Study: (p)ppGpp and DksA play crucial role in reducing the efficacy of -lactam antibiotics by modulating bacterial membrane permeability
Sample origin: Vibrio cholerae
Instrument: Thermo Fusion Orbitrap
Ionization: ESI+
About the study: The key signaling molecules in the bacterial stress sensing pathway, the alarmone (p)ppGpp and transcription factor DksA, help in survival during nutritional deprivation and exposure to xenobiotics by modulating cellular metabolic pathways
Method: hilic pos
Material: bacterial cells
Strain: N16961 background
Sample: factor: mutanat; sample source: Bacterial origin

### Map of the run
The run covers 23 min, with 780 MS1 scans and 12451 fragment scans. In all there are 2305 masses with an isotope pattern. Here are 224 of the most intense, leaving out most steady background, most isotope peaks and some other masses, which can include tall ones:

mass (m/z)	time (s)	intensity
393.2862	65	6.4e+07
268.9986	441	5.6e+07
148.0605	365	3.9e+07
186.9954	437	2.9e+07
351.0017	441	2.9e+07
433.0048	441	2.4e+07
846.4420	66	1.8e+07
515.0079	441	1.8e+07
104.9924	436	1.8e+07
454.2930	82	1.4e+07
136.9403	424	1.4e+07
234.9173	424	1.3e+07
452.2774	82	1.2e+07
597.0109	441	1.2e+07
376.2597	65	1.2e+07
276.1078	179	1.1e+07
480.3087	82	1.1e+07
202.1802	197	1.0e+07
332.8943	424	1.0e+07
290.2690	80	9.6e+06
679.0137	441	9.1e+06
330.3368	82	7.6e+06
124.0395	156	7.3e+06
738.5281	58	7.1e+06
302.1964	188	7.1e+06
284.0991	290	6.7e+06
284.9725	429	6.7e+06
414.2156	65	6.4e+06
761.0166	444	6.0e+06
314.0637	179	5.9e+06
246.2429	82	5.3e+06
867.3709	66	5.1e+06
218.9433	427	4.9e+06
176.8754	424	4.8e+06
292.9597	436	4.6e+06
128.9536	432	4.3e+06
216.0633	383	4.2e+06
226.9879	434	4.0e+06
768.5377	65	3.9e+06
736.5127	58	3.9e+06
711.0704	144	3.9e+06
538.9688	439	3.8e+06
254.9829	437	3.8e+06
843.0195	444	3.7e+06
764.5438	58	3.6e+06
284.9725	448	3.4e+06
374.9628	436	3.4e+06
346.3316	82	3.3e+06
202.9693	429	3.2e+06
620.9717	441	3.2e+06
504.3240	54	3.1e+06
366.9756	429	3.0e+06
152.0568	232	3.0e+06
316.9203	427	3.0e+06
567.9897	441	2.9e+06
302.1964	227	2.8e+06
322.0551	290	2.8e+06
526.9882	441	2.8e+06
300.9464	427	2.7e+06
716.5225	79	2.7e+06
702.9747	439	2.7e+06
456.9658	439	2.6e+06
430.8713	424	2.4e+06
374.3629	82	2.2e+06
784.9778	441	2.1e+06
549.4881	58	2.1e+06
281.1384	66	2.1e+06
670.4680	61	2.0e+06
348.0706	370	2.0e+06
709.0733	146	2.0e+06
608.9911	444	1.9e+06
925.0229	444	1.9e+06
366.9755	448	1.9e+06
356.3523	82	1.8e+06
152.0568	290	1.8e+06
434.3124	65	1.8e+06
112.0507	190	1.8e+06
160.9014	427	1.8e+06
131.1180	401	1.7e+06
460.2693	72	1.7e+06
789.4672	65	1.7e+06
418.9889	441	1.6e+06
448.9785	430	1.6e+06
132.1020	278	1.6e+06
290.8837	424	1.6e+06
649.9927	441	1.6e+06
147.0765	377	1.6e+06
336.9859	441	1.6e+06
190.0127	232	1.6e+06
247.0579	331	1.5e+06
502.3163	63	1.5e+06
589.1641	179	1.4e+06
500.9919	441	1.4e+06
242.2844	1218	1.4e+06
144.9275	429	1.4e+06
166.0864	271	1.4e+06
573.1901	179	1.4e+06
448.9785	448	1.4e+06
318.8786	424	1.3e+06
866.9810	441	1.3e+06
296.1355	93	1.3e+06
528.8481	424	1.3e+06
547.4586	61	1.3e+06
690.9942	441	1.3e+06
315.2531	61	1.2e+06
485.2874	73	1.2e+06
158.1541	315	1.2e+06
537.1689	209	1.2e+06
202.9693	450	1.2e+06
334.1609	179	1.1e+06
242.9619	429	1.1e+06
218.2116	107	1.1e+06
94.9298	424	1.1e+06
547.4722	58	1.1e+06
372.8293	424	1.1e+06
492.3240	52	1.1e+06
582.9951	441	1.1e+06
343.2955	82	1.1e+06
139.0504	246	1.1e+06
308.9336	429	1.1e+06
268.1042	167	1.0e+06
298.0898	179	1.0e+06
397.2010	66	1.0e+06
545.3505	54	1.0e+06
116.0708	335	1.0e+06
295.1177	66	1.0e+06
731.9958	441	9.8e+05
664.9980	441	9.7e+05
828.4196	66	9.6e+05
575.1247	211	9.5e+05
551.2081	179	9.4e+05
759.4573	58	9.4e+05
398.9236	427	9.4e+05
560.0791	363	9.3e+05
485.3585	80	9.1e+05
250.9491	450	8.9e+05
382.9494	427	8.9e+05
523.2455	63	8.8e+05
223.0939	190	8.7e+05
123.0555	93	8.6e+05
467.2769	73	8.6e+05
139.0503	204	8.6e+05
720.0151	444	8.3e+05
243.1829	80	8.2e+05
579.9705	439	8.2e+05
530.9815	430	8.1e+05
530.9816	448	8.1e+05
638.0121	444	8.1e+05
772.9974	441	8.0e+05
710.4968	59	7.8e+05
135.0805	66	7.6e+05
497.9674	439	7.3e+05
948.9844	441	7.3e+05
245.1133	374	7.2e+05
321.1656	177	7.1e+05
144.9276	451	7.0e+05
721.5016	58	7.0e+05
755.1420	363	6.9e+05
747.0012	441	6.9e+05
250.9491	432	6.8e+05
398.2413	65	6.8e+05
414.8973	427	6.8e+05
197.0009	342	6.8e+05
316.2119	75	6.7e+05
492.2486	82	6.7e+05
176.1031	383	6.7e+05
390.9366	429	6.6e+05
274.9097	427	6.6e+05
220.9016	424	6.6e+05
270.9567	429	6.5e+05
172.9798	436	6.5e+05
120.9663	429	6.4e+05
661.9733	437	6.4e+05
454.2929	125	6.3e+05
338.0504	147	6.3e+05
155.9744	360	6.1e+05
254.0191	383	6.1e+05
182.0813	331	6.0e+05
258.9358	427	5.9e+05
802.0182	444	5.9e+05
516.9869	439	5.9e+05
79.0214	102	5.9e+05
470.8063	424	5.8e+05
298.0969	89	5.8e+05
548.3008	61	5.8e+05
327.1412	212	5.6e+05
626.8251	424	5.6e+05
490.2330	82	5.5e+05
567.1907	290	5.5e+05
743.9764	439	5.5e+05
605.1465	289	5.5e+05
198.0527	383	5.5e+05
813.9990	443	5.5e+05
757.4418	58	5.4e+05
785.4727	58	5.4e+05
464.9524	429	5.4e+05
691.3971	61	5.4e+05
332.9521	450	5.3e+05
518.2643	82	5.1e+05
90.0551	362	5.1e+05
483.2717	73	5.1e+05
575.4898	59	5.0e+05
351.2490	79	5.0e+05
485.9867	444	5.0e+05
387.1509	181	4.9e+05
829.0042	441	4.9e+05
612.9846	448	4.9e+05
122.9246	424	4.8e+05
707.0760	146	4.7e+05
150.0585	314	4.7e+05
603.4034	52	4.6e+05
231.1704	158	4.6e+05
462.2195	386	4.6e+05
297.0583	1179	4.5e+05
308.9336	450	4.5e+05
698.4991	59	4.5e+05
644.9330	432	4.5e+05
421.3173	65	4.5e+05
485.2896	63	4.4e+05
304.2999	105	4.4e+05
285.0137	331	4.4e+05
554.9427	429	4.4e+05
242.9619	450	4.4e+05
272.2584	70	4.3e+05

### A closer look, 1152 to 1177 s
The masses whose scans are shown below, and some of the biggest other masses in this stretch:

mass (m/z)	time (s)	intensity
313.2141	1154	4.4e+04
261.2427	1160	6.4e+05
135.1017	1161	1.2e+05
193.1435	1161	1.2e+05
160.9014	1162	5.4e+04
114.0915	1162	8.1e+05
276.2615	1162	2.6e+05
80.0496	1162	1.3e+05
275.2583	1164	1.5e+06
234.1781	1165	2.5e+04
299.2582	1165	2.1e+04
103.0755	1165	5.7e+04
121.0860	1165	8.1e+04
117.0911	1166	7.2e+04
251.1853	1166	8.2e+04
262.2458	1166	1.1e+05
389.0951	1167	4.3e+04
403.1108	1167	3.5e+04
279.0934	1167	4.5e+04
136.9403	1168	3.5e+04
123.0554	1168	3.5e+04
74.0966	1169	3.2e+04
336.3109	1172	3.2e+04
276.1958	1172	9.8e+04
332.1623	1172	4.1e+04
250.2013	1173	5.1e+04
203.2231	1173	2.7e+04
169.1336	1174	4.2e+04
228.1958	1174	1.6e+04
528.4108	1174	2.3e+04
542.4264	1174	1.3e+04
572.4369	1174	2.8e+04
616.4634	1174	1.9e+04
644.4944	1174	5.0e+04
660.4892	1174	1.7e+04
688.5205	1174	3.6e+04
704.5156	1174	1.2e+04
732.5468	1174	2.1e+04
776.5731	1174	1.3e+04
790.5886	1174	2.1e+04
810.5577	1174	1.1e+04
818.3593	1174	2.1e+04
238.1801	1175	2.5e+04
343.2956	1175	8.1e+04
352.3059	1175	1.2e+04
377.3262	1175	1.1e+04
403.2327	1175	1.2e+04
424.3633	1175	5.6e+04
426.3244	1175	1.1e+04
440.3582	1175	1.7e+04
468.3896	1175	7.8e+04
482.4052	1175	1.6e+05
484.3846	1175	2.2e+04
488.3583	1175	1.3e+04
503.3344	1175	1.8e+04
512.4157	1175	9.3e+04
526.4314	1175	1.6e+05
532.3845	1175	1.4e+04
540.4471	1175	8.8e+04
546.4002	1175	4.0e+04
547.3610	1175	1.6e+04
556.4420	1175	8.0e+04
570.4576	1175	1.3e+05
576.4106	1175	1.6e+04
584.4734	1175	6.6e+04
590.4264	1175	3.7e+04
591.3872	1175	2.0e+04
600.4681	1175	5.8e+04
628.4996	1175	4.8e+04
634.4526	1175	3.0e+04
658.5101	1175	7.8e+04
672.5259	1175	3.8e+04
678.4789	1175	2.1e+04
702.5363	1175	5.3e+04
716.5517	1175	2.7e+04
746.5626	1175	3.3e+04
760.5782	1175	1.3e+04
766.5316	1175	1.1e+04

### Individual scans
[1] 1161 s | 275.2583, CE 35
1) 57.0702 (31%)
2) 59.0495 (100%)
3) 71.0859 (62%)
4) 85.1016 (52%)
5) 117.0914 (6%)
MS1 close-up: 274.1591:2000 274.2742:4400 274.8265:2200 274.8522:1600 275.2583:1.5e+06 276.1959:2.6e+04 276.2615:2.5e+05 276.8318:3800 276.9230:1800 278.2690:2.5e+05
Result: Likely formula C16H34O3 ([M+H]+, ion C16H35O3+). Confidence 0.99.
Peaks: 117.0914 = C6H13O2+; 85.1016 = C6H13+; 71.0859 = C5H11+; 59.0495 = C3H7O+; 57.0702 = C4H9+
Structure candidates for C16H34O3 [M+H]+, most likely first: 11% 1-(1-decoxypropan-2-yloxy)propan-2-ol, CCCCCCCCCCOCC(C)OCC(C)O; 8% CC(C)CCCC(C)CCOCC(C)OCC(C)O (in silico); 81% none of these

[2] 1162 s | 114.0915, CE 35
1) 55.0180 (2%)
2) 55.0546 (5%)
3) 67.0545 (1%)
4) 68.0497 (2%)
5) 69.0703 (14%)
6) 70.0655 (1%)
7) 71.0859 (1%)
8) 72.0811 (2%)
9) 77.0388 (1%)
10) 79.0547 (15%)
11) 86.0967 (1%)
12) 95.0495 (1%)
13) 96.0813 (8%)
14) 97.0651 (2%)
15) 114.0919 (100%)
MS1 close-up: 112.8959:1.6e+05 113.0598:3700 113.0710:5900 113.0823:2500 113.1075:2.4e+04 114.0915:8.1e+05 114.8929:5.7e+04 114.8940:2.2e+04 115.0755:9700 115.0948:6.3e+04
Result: Ion formula C6H12NO+; adduct and structure open. Confidence 1.00.
Peaks: 114.0919 = C6H12NO+ precursor; 97.0651 = C6H9O+; 96.0813 = C6H10N+; 86.0967 = C5H12N+; 79.0547 = C6H7+; 72.0811 = C4H10N+; 71.0859 = C5H11+; 70.0655 = C4H8N+; 69.0703 = C5H9+; 68.0497 = C4H6N+; 67.0545 = C5H7+; 55.0546 = C4H7+; 55.0180 = C3H3O+

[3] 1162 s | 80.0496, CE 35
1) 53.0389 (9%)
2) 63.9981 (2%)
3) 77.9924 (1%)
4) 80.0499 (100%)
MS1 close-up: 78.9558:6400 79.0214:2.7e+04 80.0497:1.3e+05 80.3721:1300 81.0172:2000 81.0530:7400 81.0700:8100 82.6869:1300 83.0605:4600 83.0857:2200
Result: Ion formula C5H6N+; adduct and structure open. Possibly formed in the source. Confidence 0.97.
Peaks: 80.0499 = C5H6N+ precursor; 53.0389 = C4H5+

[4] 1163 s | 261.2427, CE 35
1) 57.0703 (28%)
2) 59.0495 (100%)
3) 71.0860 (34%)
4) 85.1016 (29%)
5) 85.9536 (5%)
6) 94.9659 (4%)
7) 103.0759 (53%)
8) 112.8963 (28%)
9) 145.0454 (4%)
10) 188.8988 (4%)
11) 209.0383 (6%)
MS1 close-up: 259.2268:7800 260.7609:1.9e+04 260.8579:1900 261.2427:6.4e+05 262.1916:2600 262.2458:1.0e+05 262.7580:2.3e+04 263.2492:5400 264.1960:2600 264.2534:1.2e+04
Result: Likely formula C15H32O3 ([M+H]+, ion C15H33O3+). Confidence 0.96. Likely class: Organooxygen compounds.
Peaks: 103.0759 = C5H11O2+; 85.1016 = C6H13+; 71.0860 = C5H11+; 59.0495 = C3H7O+; 57.0703 = C4H9+
Structure candidates for C15H32O3 [M+H]+, most likely first: 45% 1-[2-(2-methoxyethoxy)ethoxy]decane, CCCCCCCCCCOCCOCCOC; 55% none of these

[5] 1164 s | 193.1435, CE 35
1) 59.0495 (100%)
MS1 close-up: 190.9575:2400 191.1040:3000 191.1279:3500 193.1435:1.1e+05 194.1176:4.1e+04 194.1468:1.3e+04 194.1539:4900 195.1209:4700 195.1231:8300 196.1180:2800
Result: Ion formula C9H21O4+; adduct and structure open. Confidence 0.94.
Peaks: 59.0495 = C3H7O+
Structure candidates for C9H20O4 [M+H]+, most likely first: 20% 2-[2-(2-hydroxypropoxy)propoxy]propan-1-ol, CC(O)COC(C)COC(C)CO; 12% 3-[3-(3-hydroxypropoxy)propoxy]propan-1-ol, OCCCOCCCOCCCO; 4% CC(CO)OCCCOCCCO (in silico); 64% none of these

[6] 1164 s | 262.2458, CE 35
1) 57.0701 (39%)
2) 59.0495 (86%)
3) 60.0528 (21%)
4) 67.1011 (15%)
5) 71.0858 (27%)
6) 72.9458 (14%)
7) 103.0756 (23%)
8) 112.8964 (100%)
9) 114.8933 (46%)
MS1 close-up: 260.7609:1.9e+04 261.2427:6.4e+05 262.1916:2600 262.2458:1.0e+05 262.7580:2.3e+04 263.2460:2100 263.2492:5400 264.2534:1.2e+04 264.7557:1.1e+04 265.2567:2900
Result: Ion formula C15H33O3+; adduct and structure open. The selected precursor is its M+1 isotope peak.

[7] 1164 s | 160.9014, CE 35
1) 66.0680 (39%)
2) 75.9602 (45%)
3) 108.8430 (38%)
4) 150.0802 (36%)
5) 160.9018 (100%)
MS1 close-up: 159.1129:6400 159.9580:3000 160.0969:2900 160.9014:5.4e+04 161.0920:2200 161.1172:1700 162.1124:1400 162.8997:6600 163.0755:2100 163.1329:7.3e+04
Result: Reads as inorganic or metal-containing ion. This scan alone may not settle the call. Confidence 0.78.

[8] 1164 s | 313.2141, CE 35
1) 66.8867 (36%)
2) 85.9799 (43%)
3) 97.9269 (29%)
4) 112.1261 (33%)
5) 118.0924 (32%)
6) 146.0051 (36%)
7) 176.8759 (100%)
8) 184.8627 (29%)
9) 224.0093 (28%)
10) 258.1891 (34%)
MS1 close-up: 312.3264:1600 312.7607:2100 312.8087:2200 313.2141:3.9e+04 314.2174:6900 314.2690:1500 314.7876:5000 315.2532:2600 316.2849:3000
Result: Ion formula C16H34KO3+; adduct and structure open. Another ion of the same compound would help confirm this. Some main peaks are unassigned, so the spectrum may be mixed.

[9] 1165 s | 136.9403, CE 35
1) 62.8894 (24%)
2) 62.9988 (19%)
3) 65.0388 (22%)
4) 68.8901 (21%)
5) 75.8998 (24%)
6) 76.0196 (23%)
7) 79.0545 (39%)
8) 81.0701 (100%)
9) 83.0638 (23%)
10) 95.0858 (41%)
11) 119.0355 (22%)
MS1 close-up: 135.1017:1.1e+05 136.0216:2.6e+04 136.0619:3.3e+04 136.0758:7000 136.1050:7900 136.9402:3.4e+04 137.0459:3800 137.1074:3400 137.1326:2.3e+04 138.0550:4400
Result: Unassigned. The spectrum may be mixed.

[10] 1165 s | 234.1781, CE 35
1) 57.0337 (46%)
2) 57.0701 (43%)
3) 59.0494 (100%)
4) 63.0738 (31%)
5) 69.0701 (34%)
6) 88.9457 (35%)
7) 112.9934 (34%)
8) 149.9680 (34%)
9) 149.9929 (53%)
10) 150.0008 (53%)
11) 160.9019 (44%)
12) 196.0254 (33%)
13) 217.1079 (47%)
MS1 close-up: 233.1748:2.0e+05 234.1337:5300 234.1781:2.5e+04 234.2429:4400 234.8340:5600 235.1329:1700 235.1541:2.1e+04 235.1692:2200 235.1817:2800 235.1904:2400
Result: Ion formula C12H25O4+; adduct and structure open. The selected precursor is its M+1 isotope peak.

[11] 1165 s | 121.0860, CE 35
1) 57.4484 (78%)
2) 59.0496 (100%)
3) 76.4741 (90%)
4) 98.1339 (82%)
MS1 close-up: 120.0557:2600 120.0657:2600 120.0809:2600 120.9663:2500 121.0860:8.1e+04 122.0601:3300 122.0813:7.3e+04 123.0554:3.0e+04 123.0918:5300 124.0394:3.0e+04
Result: Ion formula C5H13O3+; adduct and structure open. This scan alone may not settle the call. Some main peaks are unassigned, so the spectrum may be mixed.

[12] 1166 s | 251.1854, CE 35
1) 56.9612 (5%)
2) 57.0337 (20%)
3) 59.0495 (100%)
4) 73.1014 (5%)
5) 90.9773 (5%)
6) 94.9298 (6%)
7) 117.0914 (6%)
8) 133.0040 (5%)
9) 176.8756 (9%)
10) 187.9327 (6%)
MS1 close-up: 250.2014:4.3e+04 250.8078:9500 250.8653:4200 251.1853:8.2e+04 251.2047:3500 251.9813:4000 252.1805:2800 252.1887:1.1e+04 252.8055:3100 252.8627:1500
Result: [M+H]+ of C12H26O5; best candidate, uncertain: Tetrapropylene glycol, CC(O)COC(C)COC(C)COC(C)CO. Confidence 0.52. Likely class: Organooxygen compounds.
Peaks: 117.0914 = C6H13O2+; 73.1014 = C5H13+; 59.0495 = C3H7O+; 57.0337 = C3H5O+
Structure candidates for C12H26O5 [M+H]+, most likely first: 52% Tetrapropylene glycol, CC(O)COC(C)COC(C)COC(C)CO; 6% CC(O)COC(C)COCC(C)OCC(C)O; 5% 1-[2-[2-(2-hydroxypropoxy)propoxy]propoxy]propan-2-ol, CC(O)COCC(C)OCC(C)OCC(C)O; 5% CC(O)COCC(C)OC(C)COCC(C)O; 5% 3-[3-[3-(3-hydroxypropoxy)propoxy]propoxy]propan-1-ol, OCCCOCCCOCCCOCCCO; 27% none of these

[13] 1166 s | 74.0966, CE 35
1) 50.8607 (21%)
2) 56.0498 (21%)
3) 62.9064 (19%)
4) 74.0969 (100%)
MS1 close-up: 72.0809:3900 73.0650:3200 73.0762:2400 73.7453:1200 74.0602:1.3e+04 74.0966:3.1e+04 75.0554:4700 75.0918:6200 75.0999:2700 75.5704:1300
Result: Ion formula C4H12N+; adduct and structure open. This scan alone may not settle the call.

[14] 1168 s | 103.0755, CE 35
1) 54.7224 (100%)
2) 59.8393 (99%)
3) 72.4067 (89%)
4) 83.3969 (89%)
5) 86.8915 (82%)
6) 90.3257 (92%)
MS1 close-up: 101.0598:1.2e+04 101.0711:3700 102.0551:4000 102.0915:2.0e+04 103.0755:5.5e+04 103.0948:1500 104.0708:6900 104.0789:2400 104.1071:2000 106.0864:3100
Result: Ion formula probably C5H11O2+. This scan alone may not settle the call. Some main peaks are unassigned, so the spectrum may be mixed.

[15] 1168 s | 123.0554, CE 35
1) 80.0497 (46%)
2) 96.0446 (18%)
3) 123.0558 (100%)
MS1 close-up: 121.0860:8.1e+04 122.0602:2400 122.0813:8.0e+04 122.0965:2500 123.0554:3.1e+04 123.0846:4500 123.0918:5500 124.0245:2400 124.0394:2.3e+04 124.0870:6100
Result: Tentatively Nicotinamide, NC(=O)c1cccnc1 or a related isomer (C6H6N2O, [M+H]+). Confidence 0.57. Likely class: Pyridines and derivatives.
Peaks: 123.0558 = C6H7N2O+ precursor; 96.0446 = C5H6NO+; 80.0497 = C5H6N+
Structure candidates for C6H6N2O [M+H]+, most likely first: 44% Nicotinamide, NC(=O)c1cccnc1; 8% Isonicotinamide, NC(=O)c1ccncc1; 48% none of these

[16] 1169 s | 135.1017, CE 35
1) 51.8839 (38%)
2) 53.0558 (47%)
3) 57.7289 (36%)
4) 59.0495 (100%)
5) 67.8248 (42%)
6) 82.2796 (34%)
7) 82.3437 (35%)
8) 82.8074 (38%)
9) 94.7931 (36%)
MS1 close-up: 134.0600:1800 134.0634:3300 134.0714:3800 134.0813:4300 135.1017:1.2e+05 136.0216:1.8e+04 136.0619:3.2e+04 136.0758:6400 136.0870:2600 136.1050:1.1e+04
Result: Ion formula C6H15O3+; adduct and structure open. This scan alone may not settle the call. Some main peaks are unassigned, so the spectrum may be mixed.

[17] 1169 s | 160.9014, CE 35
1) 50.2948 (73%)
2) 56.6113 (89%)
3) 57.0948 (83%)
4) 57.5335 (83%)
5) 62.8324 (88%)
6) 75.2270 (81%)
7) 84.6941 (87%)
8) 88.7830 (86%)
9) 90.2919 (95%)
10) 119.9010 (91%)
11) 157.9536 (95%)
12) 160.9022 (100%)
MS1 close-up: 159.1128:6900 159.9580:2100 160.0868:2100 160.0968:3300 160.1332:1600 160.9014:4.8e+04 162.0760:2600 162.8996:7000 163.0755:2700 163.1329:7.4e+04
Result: Reads as inorganic or metal-containing ion. This scan alone may not settle the call. Confidence 0.78.

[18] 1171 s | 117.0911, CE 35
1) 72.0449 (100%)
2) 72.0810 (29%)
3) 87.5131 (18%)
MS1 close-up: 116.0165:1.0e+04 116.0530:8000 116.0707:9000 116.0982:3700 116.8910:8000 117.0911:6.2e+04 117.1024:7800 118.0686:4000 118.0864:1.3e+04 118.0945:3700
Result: Likely formula C6H12O2 ([M+H]+, ion C6H13O2+). Some main peaks are unassigned, so the spectrum may be mixed.

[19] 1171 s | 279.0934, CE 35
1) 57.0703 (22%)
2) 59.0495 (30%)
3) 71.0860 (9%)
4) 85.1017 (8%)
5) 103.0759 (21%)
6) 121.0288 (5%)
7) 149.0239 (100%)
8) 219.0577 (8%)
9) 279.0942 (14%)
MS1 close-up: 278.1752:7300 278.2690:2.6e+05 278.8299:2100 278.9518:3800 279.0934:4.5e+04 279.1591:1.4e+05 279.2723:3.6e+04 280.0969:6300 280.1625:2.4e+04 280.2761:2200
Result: Ion formula probably C18H16OP+. Some main peaks are unassigned, so the spectrum may be mixed. The spectrum may be mixed.

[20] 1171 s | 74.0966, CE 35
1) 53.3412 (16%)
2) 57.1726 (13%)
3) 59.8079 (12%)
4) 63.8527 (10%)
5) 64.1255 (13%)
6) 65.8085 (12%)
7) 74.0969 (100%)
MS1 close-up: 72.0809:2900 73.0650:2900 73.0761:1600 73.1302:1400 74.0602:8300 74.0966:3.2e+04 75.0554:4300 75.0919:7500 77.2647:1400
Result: Ion formula probably C4H12N+. This scan alone may not settle the call.

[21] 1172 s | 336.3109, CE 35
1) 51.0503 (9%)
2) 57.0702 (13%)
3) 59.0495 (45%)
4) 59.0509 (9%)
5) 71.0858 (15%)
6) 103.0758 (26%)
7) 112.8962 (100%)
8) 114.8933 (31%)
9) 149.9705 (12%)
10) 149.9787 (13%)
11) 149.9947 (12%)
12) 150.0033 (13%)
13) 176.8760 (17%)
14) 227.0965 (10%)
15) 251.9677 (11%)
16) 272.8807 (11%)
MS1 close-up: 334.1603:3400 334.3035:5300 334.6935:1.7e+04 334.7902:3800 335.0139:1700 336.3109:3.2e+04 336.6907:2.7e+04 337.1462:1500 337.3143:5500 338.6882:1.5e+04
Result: Ion formula probably C18H42NO4+. Some main peaks are unassigned, so the spectrum may be mixed.

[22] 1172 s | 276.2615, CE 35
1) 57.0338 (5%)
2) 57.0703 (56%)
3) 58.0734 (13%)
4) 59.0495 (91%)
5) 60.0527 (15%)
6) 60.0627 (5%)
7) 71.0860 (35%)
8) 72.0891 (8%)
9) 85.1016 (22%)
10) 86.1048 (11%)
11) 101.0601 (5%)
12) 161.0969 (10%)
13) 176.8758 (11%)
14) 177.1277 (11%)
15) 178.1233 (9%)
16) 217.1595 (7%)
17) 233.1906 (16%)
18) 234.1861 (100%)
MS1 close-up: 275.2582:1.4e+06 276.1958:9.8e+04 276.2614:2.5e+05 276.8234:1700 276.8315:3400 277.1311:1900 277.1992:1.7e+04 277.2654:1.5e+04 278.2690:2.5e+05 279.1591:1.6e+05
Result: Likely formula C16H34O3 ([M+H]+, ion C16H35O3+). The selected precursor is its M+1 isotope peak. Confidence 0.92.

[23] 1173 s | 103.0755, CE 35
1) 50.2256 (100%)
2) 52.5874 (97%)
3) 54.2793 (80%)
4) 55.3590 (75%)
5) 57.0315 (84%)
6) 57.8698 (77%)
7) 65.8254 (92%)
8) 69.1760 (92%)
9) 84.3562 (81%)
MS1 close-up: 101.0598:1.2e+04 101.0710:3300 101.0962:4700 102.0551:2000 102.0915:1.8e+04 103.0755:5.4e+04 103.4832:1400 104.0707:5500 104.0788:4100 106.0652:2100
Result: Ion formula C5H11O2+; adduct and structure open. This scan alone may not settle the call. Some main peaks are unassigned, so the spectrum may be mixed.

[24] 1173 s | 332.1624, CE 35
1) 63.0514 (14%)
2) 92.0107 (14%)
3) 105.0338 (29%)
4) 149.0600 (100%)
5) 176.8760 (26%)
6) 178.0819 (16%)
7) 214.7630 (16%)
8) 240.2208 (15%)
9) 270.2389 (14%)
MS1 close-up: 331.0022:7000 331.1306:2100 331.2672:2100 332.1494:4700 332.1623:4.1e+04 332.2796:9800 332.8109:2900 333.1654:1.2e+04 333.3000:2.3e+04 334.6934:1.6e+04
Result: Candidate ion formulas, none certain: C15H27NO5P+, score 0.51. Top candidate: [M+H]+ of C15H26NO5P. Under C15H27NO5P+: fragment formulas: 149.0600 C9H9O2+, 105.0338 C7H5O+.

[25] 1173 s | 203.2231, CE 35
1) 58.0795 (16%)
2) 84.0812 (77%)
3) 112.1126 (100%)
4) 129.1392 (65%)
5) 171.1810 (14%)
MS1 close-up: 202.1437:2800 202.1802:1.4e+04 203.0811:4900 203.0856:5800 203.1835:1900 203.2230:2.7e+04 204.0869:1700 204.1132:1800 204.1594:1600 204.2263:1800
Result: Likely formula C10H26N4 ([M+H]+, ion C10H27N4+). Confidence 0.84. Likely class: Organonitrogen compounds.
Peaks: 129.1392 = C7H17N2+; 84.0812 = C5H10N+

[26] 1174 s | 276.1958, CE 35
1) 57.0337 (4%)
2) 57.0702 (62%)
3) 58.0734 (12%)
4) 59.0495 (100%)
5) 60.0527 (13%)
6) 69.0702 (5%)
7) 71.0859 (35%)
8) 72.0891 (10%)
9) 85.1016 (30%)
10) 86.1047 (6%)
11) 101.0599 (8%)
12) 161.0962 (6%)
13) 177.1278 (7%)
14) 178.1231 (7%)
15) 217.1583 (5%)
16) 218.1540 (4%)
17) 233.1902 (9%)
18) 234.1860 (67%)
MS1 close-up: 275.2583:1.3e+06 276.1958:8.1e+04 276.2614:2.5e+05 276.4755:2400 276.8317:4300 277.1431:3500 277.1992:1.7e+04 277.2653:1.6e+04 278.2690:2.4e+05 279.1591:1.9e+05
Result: Likely formula C17H25NO2 ([M+H]+, ion C17H26NO2+). Confidence 0.72. The spectrum may be mixed.
Peaks: 234.1860 = C15H24NO+; 233.1902 = C16H25O+; 218.1540 = C14H20NO+; 178.1231 = C11H16NO+; 177.1278 = C12H17O+; 161.0962 = C11H13O+; 101.0599 = C5H9O2+; 85.1016 = C6H13+; 71.0859 = C5H11+; 69.0702 = C5H9+; 59.0495 = C3H7O+; 57.0702 = C4H9+; 57.0337 = C3H5O+

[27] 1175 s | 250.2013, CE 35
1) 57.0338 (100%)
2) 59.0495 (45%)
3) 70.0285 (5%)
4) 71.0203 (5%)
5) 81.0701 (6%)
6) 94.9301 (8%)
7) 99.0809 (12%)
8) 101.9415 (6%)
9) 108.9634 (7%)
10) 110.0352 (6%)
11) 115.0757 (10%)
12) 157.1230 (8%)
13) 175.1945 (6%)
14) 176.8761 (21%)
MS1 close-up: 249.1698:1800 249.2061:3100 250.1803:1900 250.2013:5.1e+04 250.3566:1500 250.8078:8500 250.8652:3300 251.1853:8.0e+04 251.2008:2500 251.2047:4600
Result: Ion formula probably C12H28NO4+. Confidence 0.67.
Peaks: 157.1230 = C9H17O2+; 115.0757 = C6H11O2+; 99.0809 = C6H11O+; 81.0701 = C6H9+; 59.0495 = C3H7O+; 57.0338 = C3H5O+
Structure candidates for C12H24O4 [M+NH4]+, most likely first: 31% C=CCOCC(C)OCC(C)OCC(C)O; 5% 2-[2-(2-prop-2-enoxypropoxy)propoxy]propan-1-ol, C=CCOC(C)COC(C)COC(C)CO; 64% none of these

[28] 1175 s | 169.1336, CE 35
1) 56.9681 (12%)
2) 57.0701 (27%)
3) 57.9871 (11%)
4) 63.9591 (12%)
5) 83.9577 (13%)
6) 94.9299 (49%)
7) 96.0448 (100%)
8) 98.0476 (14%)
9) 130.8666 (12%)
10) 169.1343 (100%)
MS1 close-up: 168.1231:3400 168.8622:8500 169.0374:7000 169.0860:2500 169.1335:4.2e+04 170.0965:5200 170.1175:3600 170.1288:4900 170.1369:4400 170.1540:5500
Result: Ion formula C9H17N2O+; adduct and structure open. Confidence 0.99.
Peaks: 169.1343 = C9H17N2O+ precursor; 96.0448 = C5H6NO+; 57.0701 = C4H9+

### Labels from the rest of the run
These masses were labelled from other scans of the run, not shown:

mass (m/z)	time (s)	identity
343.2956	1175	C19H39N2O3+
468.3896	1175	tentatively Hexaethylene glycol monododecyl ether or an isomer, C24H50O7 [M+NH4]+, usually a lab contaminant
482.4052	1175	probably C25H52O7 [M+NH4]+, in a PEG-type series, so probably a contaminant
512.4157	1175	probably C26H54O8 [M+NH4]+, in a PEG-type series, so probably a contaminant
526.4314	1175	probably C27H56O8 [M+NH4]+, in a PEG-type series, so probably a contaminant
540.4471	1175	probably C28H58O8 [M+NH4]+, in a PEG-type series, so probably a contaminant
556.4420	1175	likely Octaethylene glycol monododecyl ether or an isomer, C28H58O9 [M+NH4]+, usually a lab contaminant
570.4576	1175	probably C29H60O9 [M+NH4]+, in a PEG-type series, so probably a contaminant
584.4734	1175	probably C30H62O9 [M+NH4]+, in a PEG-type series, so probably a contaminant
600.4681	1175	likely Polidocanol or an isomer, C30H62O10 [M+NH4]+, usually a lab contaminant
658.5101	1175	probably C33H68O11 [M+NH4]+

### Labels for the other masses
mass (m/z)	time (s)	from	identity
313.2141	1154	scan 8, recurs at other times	probably C16H34KO3+ (the spectrum may be mixed) (perhaps background, or a peak's tail)
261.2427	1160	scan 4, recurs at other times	probably C15H32O3 [M+H]+ (perhaps background, or a peak's tail)
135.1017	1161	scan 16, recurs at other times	probably C6H15O3+ (the spectrum may be mixed) (perhaps background, or a peak's tail)
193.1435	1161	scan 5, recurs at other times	C9H21O4+ (perhaps background, or a peak's tail)
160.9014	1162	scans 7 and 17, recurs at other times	probably an inorganic or metal-containing ion (perhaps background, or a peak's tail)
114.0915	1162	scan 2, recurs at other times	C6H12NO+ (perhaps background, or a peak's tail)
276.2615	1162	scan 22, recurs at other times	perhaps an isotope peak of C16H35O3+ (perhaps background, or a peak's tail)
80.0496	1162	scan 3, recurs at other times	C5H6N+ (perhaps background, or a peak's tail)
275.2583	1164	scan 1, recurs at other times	probably C16H34O3 [M+H]+ (perhaps background, or a peak's tail)
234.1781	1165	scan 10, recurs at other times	perhaps an isotope peak of C12H25O4+ (perhaps background, or a peak's tail)
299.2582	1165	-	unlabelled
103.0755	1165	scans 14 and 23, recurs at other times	tentatively C5H11O2+ (the spectrum may be mixed) (perhaps background, or a peak's tail)
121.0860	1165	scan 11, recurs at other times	probably C5H13O3+ (the spectrum may be mixed) (perhaps background, or a peak's tail)
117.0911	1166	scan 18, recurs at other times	probably C6H12O2 [M+H]+ (the spectrum may be mixed) (perhaps background, or a peak's tail)
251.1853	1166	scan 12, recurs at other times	tentatively Tetrapropylene glycol, C12H26O5 [M+H]+, usually a lab contaminant (perhaps background, or a peak's tail)
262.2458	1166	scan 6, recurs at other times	perhaps an isotope peak of C15H33O3+ (perhaps background, or a peak's tail)
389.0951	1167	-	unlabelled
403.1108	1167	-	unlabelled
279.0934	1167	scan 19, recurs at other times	tentatively C18H16OP+ (the spectrum may be mixed) (perhaps background, or a peak's tail)
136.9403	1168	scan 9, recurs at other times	unlabelled (perhaps background, or a peak's tail)
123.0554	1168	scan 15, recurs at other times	tentatively Nicotinamide or an isomer, C6H6N2O [M+H]+ (perhaps background, or a peak's tail)
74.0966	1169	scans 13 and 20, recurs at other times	probably C4H12N+ (perhaps background, or a peak's tail)
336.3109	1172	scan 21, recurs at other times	tentatively C18H42NO4+ (the spectrum may be mixed) (perhaps background, or a peak's tail)
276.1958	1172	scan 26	probably C17H25NO2 [M+H]+ (the spectrum may be mixed)
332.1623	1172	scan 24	unlabelled
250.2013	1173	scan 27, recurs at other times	tentatively C12H28NO4+ (perhaps background, or a peak's tail)
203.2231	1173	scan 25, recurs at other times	probably C10H26N4 [M+H]+ (perhaps background, or a peak's tail)
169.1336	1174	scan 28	C9H17N2O+
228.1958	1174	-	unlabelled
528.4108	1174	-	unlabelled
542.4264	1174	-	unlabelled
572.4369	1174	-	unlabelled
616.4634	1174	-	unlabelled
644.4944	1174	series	probably a PEG-type polymer or detergent, one of a series 44.026 Da apart in neutral mass
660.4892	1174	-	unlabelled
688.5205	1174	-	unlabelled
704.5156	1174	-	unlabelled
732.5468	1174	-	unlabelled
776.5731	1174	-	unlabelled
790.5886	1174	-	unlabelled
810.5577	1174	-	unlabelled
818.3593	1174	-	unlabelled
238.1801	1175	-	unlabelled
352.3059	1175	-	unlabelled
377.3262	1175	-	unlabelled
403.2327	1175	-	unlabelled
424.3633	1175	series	probably a PEG-type polymer or detergent, one of a series 44.026 Da apart in neutral mass
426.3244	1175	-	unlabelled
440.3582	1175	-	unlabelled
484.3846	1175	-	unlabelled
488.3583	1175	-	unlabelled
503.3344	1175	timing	probably [M+K]+ of the molecule that gives 482.4052 (C25H52O7), in a PEG-type series, so probably a contaminant
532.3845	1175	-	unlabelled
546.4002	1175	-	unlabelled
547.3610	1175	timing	probably [M+K]+ of the molecule that gives 526.4314 (C27H56O8), in a PEG-type series, so probably a contaminant
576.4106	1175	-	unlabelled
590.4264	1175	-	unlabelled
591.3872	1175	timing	probably [M+K]+ of the molecule that gives 570.4576 (C29H60O9), in a PEG-type series, so probably a contaminant
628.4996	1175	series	probably a PEG-type polymer or detergent, one of a series 44.026 Da apart in neutral mass
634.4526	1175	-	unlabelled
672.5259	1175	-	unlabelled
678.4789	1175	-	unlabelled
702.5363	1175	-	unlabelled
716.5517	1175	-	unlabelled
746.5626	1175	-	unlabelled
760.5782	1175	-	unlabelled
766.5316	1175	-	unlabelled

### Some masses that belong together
- At 1175 s, 2 masses probably come from one molecule, C27H56O8, in a PEG-type series, so probably a contaminant: 526.4314 [M+NH4]+ and 547.3610 [M+K]+.
- At 1175 s, 2 masses probably come from one molecule, C25H52O7, in a PEG-type series, so probably a contaminant: 482.4052 [M+NH4]+ and 503.3344 [M+K]+.
- At 1175 s, 2 masses probably come from one molecule, C29H60O9, in a PEG-type series, so probably a contaminant: 570.4576 [M+NH4]+ and 591.3872 [M+K]+.